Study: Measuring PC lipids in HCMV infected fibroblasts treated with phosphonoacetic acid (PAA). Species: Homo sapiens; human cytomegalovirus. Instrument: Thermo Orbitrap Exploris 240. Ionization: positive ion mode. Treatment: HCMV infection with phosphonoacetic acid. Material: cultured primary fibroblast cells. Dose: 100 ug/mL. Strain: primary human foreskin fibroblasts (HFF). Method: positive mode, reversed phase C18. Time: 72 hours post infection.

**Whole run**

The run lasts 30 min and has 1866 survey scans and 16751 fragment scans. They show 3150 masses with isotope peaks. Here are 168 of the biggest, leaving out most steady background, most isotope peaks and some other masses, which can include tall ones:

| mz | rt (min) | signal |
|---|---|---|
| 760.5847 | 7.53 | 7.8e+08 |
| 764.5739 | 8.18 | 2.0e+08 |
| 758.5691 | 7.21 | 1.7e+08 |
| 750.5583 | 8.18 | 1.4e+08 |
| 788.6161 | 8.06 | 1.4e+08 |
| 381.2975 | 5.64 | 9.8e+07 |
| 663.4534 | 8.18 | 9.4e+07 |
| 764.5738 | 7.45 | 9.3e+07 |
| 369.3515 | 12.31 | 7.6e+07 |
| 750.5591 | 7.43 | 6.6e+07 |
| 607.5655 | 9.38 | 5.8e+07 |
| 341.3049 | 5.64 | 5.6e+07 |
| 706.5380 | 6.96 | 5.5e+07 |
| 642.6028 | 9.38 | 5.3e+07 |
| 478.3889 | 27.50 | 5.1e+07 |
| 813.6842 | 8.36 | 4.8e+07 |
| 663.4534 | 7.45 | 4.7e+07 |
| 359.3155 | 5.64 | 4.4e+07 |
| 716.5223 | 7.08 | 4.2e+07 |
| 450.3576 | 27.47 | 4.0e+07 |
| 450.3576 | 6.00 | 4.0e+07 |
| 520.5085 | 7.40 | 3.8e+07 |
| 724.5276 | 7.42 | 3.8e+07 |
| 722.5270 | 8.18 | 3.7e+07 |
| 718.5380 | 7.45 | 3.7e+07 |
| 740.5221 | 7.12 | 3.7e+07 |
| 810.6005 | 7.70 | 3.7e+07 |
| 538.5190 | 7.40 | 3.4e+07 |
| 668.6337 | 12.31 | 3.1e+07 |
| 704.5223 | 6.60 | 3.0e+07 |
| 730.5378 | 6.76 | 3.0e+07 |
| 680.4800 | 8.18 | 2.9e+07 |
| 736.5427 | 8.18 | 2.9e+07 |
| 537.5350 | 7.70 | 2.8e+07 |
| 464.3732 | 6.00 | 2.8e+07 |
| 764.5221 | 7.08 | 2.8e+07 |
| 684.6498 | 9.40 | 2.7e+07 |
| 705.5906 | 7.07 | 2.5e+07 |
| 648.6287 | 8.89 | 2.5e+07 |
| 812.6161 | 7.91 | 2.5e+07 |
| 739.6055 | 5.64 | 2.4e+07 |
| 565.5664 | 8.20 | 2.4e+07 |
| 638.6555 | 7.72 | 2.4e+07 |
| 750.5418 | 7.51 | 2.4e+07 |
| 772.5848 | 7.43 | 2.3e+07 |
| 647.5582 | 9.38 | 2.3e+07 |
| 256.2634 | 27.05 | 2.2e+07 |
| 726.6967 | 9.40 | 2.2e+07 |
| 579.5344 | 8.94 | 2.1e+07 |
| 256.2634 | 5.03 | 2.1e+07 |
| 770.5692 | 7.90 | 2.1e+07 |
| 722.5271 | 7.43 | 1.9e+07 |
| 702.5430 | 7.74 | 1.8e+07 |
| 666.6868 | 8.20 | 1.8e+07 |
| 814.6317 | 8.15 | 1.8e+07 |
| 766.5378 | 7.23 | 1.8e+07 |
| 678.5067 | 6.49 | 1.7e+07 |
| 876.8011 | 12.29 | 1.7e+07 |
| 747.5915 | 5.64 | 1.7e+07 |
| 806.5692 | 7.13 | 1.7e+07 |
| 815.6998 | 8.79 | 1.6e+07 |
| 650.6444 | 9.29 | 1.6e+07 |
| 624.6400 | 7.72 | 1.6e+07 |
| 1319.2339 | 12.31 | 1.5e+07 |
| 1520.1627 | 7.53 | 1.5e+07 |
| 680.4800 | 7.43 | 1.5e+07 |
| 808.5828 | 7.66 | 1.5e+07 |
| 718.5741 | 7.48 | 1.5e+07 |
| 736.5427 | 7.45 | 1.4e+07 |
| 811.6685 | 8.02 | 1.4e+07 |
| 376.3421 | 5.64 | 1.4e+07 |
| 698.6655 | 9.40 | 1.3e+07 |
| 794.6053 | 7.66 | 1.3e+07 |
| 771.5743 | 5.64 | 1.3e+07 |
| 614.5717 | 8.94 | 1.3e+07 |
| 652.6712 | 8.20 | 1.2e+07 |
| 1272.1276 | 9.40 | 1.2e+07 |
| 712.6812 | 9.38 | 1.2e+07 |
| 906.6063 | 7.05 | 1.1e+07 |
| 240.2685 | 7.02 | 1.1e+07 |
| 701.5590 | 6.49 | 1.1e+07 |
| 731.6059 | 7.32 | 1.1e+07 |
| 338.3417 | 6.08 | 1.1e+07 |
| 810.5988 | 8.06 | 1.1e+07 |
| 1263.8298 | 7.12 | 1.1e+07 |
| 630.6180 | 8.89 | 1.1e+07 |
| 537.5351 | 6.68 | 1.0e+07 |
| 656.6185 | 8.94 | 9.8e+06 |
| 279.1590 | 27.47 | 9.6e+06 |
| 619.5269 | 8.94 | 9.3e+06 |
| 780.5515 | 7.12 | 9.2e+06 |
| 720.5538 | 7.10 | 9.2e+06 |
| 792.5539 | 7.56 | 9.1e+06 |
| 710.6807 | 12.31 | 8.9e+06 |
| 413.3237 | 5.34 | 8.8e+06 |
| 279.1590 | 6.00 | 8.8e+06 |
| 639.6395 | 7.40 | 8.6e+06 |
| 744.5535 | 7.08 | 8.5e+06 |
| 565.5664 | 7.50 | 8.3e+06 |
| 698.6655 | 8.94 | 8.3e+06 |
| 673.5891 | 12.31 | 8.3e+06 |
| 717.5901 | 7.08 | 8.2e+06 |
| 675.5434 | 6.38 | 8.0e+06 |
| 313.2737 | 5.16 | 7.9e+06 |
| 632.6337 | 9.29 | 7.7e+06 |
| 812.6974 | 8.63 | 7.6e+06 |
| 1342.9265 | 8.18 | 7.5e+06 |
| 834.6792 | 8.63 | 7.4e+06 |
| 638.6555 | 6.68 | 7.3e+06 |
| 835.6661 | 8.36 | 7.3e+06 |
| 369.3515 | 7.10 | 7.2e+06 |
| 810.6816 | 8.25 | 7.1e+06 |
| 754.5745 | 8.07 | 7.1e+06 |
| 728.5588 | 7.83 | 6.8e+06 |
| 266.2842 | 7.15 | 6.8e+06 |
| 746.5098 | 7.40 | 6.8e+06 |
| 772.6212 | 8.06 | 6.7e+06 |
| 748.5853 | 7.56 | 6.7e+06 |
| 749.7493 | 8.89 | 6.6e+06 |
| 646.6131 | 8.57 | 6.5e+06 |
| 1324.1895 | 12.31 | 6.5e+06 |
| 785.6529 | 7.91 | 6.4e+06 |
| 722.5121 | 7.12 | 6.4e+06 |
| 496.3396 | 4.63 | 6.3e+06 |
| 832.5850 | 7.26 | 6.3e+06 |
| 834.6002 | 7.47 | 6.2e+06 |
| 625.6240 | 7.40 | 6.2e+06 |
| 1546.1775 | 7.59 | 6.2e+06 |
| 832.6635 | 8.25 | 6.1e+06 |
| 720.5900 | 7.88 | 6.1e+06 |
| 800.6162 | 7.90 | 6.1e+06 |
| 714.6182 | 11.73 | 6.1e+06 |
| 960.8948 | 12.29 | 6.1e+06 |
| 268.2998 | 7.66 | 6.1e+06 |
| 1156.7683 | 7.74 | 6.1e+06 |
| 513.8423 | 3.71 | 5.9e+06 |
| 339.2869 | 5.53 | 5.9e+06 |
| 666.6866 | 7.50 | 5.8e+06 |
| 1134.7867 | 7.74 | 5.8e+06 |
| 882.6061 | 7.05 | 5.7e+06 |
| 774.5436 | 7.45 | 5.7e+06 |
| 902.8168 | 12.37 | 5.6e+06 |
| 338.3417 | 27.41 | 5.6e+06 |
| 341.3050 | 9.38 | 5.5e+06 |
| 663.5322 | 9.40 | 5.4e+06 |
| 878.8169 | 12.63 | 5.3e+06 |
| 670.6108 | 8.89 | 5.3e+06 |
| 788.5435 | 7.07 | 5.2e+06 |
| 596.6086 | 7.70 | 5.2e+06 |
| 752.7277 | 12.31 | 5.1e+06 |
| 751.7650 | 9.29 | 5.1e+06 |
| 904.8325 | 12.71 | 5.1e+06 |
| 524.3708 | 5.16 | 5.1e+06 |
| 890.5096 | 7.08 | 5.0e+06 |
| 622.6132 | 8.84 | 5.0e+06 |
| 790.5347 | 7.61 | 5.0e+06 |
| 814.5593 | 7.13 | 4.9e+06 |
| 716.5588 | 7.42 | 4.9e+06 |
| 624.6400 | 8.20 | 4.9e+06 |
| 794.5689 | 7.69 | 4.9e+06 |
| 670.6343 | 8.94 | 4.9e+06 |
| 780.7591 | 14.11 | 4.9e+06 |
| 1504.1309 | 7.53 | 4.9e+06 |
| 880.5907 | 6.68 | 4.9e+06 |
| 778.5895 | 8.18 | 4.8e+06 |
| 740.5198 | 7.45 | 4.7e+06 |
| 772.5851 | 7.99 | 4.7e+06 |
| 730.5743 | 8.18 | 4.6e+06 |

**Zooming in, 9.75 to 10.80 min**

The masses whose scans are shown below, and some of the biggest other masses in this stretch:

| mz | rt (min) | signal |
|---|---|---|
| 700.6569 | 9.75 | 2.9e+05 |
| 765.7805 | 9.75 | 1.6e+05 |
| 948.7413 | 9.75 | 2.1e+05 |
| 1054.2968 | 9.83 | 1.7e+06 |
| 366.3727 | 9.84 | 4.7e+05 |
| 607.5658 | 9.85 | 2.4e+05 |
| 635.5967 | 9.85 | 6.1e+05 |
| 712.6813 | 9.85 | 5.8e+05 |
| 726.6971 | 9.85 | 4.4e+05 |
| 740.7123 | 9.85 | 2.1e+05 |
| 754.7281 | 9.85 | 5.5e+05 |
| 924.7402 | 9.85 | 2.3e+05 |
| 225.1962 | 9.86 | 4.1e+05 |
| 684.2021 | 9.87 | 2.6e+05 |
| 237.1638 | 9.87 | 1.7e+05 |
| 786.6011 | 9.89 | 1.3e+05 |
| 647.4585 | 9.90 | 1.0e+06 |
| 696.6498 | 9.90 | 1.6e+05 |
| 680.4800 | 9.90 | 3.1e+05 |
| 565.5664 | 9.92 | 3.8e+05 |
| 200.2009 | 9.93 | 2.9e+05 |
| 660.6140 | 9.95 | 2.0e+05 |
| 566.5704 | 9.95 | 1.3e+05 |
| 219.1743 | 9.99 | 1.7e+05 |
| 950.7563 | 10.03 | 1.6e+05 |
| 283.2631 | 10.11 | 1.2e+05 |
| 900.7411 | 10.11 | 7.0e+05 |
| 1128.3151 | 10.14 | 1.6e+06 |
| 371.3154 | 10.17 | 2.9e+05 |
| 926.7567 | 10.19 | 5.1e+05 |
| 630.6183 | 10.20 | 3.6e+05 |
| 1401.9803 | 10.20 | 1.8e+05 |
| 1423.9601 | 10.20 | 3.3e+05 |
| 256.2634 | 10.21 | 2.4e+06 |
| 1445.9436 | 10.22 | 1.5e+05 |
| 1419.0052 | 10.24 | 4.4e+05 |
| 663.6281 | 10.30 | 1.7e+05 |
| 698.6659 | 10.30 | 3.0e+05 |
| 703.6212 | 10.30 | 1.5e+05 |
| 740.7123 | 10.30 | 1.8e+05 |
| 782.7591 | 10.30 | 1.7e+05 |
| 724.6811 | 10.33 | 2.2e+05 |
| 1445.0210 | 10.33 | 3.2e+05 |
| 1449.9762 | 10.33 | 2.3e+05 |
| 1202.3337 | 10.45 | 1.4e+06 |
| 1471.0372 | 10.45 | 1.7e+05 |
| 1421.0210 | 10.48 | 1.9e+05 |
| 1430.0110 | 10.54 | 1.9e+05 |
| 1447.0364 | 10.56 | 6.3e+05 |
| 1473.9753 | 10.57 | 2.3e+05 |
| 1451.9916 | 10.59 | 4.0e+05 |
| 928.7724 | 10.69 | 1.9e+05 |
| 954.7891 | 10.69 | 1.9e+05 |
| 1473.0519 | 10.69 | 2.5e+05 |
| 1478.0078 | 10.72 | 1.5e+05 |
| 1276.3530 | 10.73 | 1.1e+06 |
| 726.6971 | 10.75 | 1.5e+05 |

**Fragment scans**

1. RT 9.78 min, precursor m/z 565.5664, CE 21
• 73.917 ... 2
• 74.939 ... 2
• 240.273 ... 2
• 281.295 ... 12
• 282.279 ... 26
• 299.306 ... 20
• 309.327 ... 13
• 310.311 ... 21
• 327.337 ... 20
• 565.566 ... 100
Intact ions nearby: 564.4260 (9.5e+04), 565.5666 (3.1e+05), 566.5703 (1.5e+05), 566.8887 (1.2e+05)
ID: [M+H]+ of C36H72N2O2; probably N-[2-(hexadecanoylamino)ethyl]octadecanamide, CCCCCCCCCCCCCCCCCC(=O)NCCNC(=O)CCCCCCCCCCCCCCC or a near isomer. Estimated probability 0.73.
Annotated peaks:
281.295 = C18H37N2+
282.279 = C18H36NO+
299.306 = C18H39N2O+
309.327 = C20H41N2+
310.311 = C20H40NO+
327.337 = C20H43N2O+
565.566 = C36H73N2O2+ precursor

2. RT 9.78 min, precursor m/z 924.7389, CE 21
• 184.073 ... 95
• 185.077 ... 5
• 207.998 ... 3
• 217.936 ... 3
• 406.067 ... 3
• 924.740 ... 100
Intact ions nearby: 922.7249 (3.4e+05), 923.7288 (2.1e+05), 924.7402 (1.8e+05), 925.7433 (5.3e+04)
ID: phosphatidylcholine; PC 46:3; C54H102NO8P; [M+H]+.
Annotated peaks:
184.073 = C5H15NO4P+
924.740 = C54H103NO8P+ precursor

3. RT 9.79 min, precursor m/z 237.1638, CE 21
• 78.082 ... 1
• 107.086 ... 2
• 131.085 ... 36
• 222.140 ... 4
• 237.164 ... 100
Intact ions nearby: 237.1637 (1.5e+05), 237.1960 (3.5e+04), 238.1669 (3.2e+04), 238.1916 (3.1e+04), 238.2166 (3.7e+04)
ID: Ion formula C18H21+; adduct and structure open. Estimated probability 0.99.
Annotated peaks:
107.086 = C8H11+
131.085 = C10H11+
237.164 = C18H21+ precursor
Ranked candidates:
1,1-bis(3,5-dimethylphenyl)ethanol, Cc1cc(C)cc(C(C)(O)c2cc(C)cc(C)c2)c1 as [M+H-H2O]+: 8%
4-[1-(3,4-dimethylphenyl)ethenyl]-1,2-dimethylbenzene, C=C(c1ccc(C)c(C)c1)c1ccc(C)c(C)c1 as [M+H]+: 5%
1-[1-(3,5-dimethylphenyl)ethenyl]-3,5-dimethylbenzene, C=C(c1cc(C)cc(C)c1)c1cc(C)cc(C)c1 as [M+H]+: 4%
1,1-bis(2,5-dimethylphenyl)ethanol, Cc1ccc(C)c(C(C)(O)c2cc(C)ccc2C)c1 as [M+H-H2O]+: 3%
not listed: 80%

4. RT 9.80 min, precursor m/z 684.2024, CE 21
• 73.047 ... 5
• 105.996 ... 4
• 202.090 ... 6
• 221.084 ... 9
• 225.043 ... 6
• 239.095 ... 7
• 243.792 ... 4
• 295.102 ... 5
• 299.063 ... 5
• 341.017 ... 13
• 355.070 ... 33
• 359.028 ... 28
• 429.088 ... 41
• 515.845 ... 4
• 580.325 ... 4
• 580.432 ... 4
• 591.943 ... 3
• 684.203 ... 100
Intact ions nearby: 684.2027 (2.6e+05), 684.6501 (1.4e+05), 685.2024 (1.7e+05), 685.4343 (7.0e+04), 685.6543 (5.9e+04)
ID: Likely siloxane background ion. Estimated probability 0.95.

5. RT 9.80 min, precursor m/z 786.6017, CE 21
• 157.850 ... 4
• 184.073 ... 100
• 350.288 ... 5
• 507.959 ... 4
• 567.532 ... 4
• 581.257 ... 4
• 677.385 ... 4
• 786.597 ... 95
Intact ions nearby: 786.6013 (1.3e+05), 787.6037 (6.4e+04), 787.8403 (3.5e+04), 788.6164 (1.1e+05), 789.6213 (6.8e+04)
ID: Lipid: PC 36:2 (C44H84NO8P, [M+H]+).
Annotated peaks:
184.073 = C5H15NO4P+
786.597 = C44H85NO8P+ precursor

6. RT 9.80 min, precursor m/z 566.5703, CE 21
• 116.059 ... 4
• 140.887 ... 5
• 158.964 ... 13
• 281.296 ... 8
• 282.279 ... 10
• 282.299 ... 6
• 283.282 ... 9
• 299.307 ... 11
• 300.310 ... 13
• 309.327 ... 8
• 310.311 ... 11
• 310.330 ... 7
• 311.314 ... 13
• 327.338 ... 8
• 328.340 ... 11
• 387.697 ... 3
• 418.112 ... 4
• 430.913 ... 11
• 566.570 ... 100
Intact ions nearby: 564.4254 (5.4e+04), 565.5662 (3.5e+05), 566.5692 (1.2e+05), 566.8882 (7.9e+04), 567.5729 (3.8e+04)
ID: Ion formula C36H73N2O2+; adduct and structure open. What was isolated is the M+1 isotope of that ion.

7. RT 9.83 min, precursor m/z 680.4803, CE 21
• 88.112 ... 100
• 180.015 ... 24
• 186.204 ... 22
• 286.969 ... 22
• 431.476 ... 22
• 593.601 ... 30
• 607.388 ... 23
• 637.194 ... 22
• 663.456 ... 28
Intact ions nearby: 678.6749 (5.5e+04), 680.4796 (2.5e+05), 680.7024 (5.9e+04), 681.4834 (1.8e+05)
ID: Best ion formula, uncertain: C42H67NO4P+.

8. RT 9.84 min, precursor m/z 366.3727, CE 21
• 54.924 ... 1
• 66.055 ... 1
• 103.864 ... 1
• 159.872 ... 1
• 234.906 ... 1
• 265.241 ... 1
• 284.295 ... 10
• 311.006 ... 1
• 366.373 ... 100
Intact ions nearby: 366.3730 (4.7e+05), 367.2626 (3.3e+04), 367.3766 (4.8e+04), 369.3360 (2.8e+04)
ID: Ion formula C24H48NO+; adduct and structure open. This scan alone may not settle the call. Estimated probability 0.96.
Annotated peaks:
284.295 = C18H38NO+ (loss of C6H10)
366.373 = C24H48NO+ precursor

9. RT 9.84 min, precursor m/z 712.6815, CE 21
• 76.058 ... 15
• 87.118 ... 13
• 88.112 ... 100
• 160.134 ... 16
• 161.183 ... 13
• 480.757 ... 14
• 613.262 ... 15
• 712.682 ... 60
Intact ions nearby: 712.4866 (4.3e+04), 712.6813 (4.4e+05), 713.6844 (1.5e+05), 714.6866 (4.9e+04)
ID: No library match. Candidate ion formulas, none certain: C44H90NO5+, score 0.12.

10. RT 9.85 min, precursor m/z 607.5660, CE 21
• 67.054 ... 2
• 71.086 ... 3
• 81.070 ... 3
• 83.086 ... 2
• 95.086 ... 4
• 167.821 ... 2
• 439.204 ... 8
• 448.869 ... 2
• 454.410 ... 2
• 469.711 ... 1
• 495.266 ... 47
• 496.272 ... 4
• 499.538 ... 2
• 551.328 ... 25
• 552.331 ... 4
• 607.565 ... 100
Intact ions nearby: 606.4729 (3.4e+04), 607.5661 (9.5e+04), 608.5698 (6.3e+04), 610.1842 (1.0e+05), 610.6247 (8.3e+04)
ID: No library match. No formula scored well.

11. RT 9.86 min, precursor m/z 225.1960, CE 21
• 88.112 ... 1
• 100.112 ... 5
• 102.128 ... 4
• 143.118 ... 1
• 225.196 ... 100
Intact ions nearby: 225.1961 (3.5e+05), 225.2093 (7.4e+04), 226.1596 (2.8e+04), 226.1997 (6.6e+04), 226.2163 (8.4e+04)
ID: Best structure, with high confidence: Dicyclohexylurea, O=C(NC1CCCCC1)NC1CCCCC1 (C13H24N2O, [M+H]+). Estimated probability 0.92.
Annotated peaks:
88.112 = C5H14N+
100.112 = C6H14N+
102.128 = C6H16N+
143.118 = C7H15N2O+ (loss of C6H10)
225.196 = C13H25N2O+ precursor
Ranked candidates for C13H24N2O [M+H]+:
Dicyclohexylurea, O=C(NC1CCCCC1)NC1CCCCC1: 92%
not listed: 8%

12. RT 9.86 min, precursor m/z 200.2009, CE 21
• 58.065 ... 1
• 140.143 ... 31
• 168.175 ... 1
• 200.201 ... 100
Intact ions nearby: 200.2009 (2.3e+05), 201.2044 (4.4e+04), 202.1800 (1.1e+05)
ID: Likely formula C12H25NO ([M+H]+, ion C12H26NO+). Estimated probability 0.76.
Annotated peaks:
140.143 = C9H18N+ (loss of C3H8O)
200.201 = C12H26NO+ precursor

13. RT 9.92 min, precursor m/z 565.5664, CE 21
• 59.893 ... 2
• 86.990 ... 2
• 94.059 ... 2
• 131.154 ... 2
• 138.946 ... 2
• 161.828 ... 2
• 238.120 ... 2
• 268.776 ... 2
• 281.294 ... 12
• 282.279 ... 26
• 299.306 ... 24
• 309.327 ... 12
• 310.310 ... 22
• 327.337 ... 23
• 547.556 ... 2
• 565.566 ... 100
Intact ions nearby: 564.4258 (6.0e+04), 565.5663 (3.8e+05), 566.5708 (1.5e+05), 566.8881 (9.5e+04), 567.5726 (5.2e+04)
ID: Ion formula C36H73N2O2+; adduct and structure open. Estimated probability 1.00.
Annotated peaks:
131.154 = C7H19N2+
281.294 = C18H37N2+
282.279 = C18H36NO+
299.306 = C18H39N2O+
309.327 = C20H41N2+
310.310 = C20H40NO+
327.337 = C20H43N2O+
547.556 = C36H71N2O+ (loss of H2O)
565.566 = C36H73N2O2+ precursor

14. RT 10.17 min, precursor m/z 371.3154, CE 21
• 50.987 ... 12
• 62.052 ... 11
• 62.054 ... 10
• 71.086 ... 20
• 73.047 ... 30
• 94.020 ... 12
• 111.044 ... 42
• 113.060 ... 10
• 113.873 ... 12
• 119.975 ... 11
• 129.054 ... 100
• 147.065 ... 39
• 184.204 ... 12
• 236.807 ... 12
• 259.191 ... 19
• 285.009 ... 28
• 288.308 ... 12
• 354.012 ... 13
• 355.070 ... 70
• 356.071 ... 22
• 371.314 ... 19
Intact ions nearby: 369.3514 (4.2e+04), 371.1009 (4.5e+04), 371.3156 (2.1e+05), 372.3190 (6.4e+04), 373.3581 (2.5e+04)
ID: Ion formula C22H43O4+; adduct and structure open. This scan alone may not settle the call.

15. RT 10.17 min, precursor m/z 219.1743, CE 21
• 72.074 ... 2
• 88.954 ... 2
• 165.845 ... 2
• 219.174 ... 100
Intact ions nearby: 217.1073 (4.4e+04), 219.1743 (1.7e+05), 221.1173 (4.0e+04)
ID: Best ion formula, uncertain: C15H23O+. This scan alone may not settle the call.

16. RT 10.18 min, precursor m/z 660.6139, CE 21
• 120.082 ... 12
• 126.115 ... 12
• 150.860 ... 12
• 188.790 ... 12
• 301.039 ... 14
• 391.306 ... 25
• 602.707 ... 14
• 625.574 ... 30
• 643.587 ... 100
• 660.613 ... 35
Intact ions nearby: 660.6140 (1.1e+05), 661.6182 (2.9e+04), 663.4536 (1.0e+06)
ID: Likely inorganic or metal-containing ion. Estimated probability 0.80.

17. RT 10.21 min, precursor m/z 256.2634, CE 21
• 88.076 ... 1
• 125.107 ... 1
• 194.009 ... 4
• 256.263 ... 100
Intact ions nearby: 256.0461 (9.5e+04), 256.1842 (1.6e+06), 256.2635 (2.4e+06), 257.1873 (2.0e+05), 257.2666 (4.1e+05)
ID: Ion formula C16H34NO+; adduct and structure open. May be an in-source fragment.

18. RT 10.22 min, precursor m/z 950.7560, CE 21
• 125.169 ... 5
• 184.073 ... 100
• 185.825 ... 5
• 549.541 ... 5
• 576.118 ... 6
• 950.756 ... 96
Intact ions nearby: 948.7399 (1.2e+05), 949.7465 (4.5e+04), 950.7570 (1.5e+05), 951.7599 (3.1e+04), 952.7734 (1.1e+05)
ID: A weak lead: PC 48:4, C56H104NO8P, [M+H]+. Estimated probability 0.54.
Annotated peaks:
184.073 = C5H15NO4P+
549.541 = C40H69+
950.756 = C56H105NO8P+ precursor

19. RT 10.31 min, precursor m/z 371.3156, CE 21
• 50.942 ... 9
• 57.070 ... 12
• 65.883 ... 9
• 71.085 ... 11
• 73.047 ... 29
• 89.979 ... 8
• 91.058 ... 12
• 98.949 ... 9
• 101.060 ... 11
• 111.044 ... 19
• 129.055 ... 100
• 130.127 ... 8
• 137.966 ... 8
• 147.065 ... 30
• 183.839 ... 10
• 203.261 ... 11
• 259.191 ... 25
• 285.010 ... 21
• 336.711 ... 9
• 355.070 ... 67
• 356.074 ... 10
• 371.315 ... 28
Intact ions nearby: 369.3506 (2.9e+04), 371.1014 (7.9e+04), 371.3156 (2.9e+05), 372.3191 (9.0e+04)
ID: Likely Di(2-ethylhexyl) adipate, CCCCC(CC)COC(=O)CCCCC(=O)OCC(CC)CCCC (C22H42O4, [M+H]+). This scan alone may not settle the call. Estimated probability 0.70.
Annotated peaks:
57.070 = C4H9+
71.085 = C5H11+
101.060 = C5H9O2+
111.044 = C6H7O2+
129.055 = C6H9O3+
147.065 = C6H11O4+
259.191 = C14H27O4+
371.315 = C22H43O4+ precursor
Ranked candidates for C22H42O4 [M+H]+:
Di(2-ethylhexyl) adipate, CCCCC(CC)COC(=O)CCCCC(=O)OCC(CC)CCCC: 70%
Dioctyl adipate, CCCCCCCCOC(=O)CCCCC(=O)OCCCCCCCC: 6%
not listed: 24%

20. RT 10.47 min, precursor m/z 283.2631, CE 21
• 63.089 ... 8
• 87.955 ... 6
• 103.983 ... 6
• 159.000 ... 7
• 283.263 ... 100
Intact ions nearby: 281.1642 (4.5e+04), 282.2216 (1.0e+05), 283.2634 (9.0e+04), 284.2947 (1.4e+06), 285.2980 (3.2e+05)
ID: Best ion formula, uncertain: C18H35O2+.

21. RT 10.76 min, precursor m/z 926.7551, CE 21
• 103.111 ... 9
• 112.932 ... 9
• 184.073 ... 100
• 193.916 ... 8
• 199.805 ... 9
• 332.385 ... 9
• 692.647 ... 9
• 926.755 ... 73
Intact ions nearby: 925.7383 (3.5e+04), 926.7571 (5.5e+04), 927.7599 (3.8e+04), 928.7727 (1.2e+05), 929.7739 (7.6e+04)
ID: Level 3: PC 46:2 | C54H104NO8P | [M+H]+.
Annotated peaks:
103.111 = C6H15O+
184.073 = C5H15NO4P+
926.755 = C54H105NO8P+ precursor

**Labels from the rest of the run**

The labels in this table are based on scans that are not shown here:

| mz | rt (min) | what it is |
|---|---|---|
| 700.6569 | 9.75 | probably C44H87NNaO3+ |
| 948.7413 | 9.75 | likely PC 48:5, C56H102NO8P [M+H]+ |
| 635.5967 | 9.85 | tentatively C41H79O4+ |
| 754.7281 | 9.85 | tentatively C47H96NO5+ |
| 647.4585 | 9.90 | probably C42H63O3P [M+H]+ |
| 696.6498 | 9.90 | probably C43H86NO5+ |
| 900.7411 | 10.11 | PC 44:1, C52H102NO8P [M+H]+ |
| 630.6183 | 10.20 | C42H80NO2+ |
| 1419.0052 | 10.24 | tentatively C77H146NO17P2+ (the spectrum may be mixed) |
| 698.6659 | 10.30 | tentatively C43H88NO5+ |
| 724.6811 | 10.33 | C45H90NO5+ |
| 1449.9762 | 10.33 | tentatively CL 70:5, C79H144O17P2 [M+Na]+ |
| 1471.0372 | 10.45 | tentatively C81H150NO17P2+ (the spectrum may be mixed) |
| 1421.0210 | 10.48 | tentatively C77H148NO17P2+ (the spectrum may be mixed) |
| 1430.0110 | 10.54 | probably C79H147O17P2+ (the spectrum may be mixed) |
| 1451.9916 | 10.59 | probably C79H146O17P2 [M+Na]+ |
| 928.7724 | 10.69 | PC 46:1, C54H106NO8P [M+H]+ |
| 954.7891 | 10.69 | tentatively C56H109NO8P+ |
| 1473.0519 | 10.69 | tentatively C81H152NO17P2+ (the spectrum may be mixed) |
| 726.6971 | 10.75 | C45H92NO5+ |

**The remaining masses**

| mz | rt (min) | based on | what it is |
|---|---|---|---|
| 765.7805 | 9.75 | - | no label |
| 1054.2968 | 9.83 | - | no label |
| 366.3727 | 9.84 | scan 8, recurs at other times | probably C24H48NO+ (perhaps background, or a peak's tail) |
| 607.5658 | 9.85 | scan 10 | no label |
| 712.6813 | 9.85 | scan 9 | no label |
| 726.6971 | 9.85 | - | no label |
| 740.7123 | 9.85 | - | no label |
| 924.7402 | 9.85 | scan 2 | PC 46:3, C54H102NO8P [M+H]+ |
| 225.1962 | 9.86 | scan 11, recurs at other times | Dicyclohexylurea, C13H24N2O [M+H]+, usually a lab contaminant (perhaps background, or a peak's tail) |
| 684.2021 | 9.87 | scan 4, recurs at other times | probably a siloxane background ion (perhaps background, or a peak's tail) |
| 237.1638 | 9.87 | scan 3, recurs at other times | C18H21+ (perhaps background, or a peak's tail) |
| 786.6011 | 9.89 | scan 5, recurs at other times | PC 36:2, C44H84NO8P [M+H]+ (perhaps background, or a peak's tail) |
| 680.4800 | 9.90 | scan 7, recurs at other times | tentatively C42H67NO4P+ (perhaps background, or a peak's tail) |
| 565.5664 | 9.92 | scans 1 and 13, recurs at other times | likely N-[2-(hexadecanoylamino)ethyl]octadecanamide or an isomer, C36H72N2O2 [M+H]+, usually a lab contaminant (perhaps background, or a peak's tail) |
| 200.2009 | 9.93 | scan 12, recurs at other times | probably C12H25NO [M+H]+ (perhaps background, or a peak's tail) |
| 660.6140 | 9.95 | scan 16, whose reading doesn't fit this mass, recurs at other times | no label (perhaps background, or a peak's tail) |
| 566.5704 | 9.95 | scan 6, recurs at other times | perhaps an isotope peak of C36H73N2O2+ (perhaps background, or a peak's tail) |
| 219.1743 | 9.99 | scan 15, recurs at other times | tentatively C15H23O+ (perhaps background, or a peak's tail) |
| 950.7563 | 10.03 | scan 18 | tentatively PC 48:4, C56H104NO8P [M+H]+ |
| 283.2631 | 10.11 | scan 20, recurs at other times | tentatively C18H35O2+ (perhaps background, or a peak's tail) |
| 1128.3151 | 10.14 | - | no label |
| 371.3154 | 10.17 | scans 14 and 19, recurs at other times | likely Di(2-ethylhexyl) adipate, C22H42O4 [M+H]+, usually a lab contaminant (perhaps background, or a peak's tail) |
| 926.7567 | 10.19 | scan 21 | PC 46:2, C54H104NO8P [M+H]+ |
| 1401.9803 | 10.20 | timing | probably [M+H]+ of the molecule that gives 1419.0052 (tentatively C77H142O17P2) |
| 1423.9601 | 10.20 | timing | probably [M+Na]+ of the molecule that gives 1419.0052 (tentatively C77H142O17P2) |
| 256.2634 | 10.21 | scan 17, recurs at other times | probably C16H34NO+ (perhaps background, or a peak's tail) |
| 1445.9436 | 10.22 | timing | probably [M+2Na-H]+ of the molecule that gives 1419.0052 (tentatively C77H142O17P2) |
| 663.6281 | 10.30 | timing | probably [M+H-H2O]+ of the molecule that gives 698.6659 (tentatively C43H84O5) |
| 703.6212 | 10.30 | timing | probably [M+Na]+ of the molecule that gives 698.6659 (tentatively C43H84O5) |
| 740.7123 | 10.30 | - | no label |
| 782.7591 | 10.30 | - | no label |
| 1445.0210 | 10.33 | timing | probably [M+NH4]+ of the molecule that gives 1449.9762 (tentatively CL 70:5) |
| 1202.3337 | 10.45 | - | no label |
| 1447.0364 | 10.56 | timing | probably [M+NH4]+ of the molecule that gives 1451.9916 (C79H146O17P2) |
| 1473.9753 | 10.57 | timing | probably [M+2Na-H]+ of the molecule that gives 1451.9916 (C79H146O17P2) |
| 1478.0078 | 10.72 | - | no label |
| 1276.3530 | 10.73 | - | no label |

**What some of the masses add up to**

- At 10.24 min, 4 masses probably come from one molecule, C77H142O17P2: 1419.0052 [M+NH4]+, 1401.9803 [M+H]+, 1423.9601 [M+Na]+ and 1445.9436 [M+2Na-H]+.
- At 10.30 min, 3 masses probably come from one molecule, C43H84O5: 698.6659 [M+NH4]+, 703.6212 [M+Na]+ and 663.6281 [M+H-H2O]+.
- At 10.33 min, 2 masses probably come from one molecule, tentatively CL 70:5 (C79H144O17P2): 1449.9762 [M+Na]+ and 1445.0210 [M+NH4]+.
- At 10.59 min, 3 masses probably come from one molecule, C79H146O17P2: 1451.9916 [M+Na]+, 1447.0364 [M+NH4]+ and 1473.9753 [M+2Na-H]+.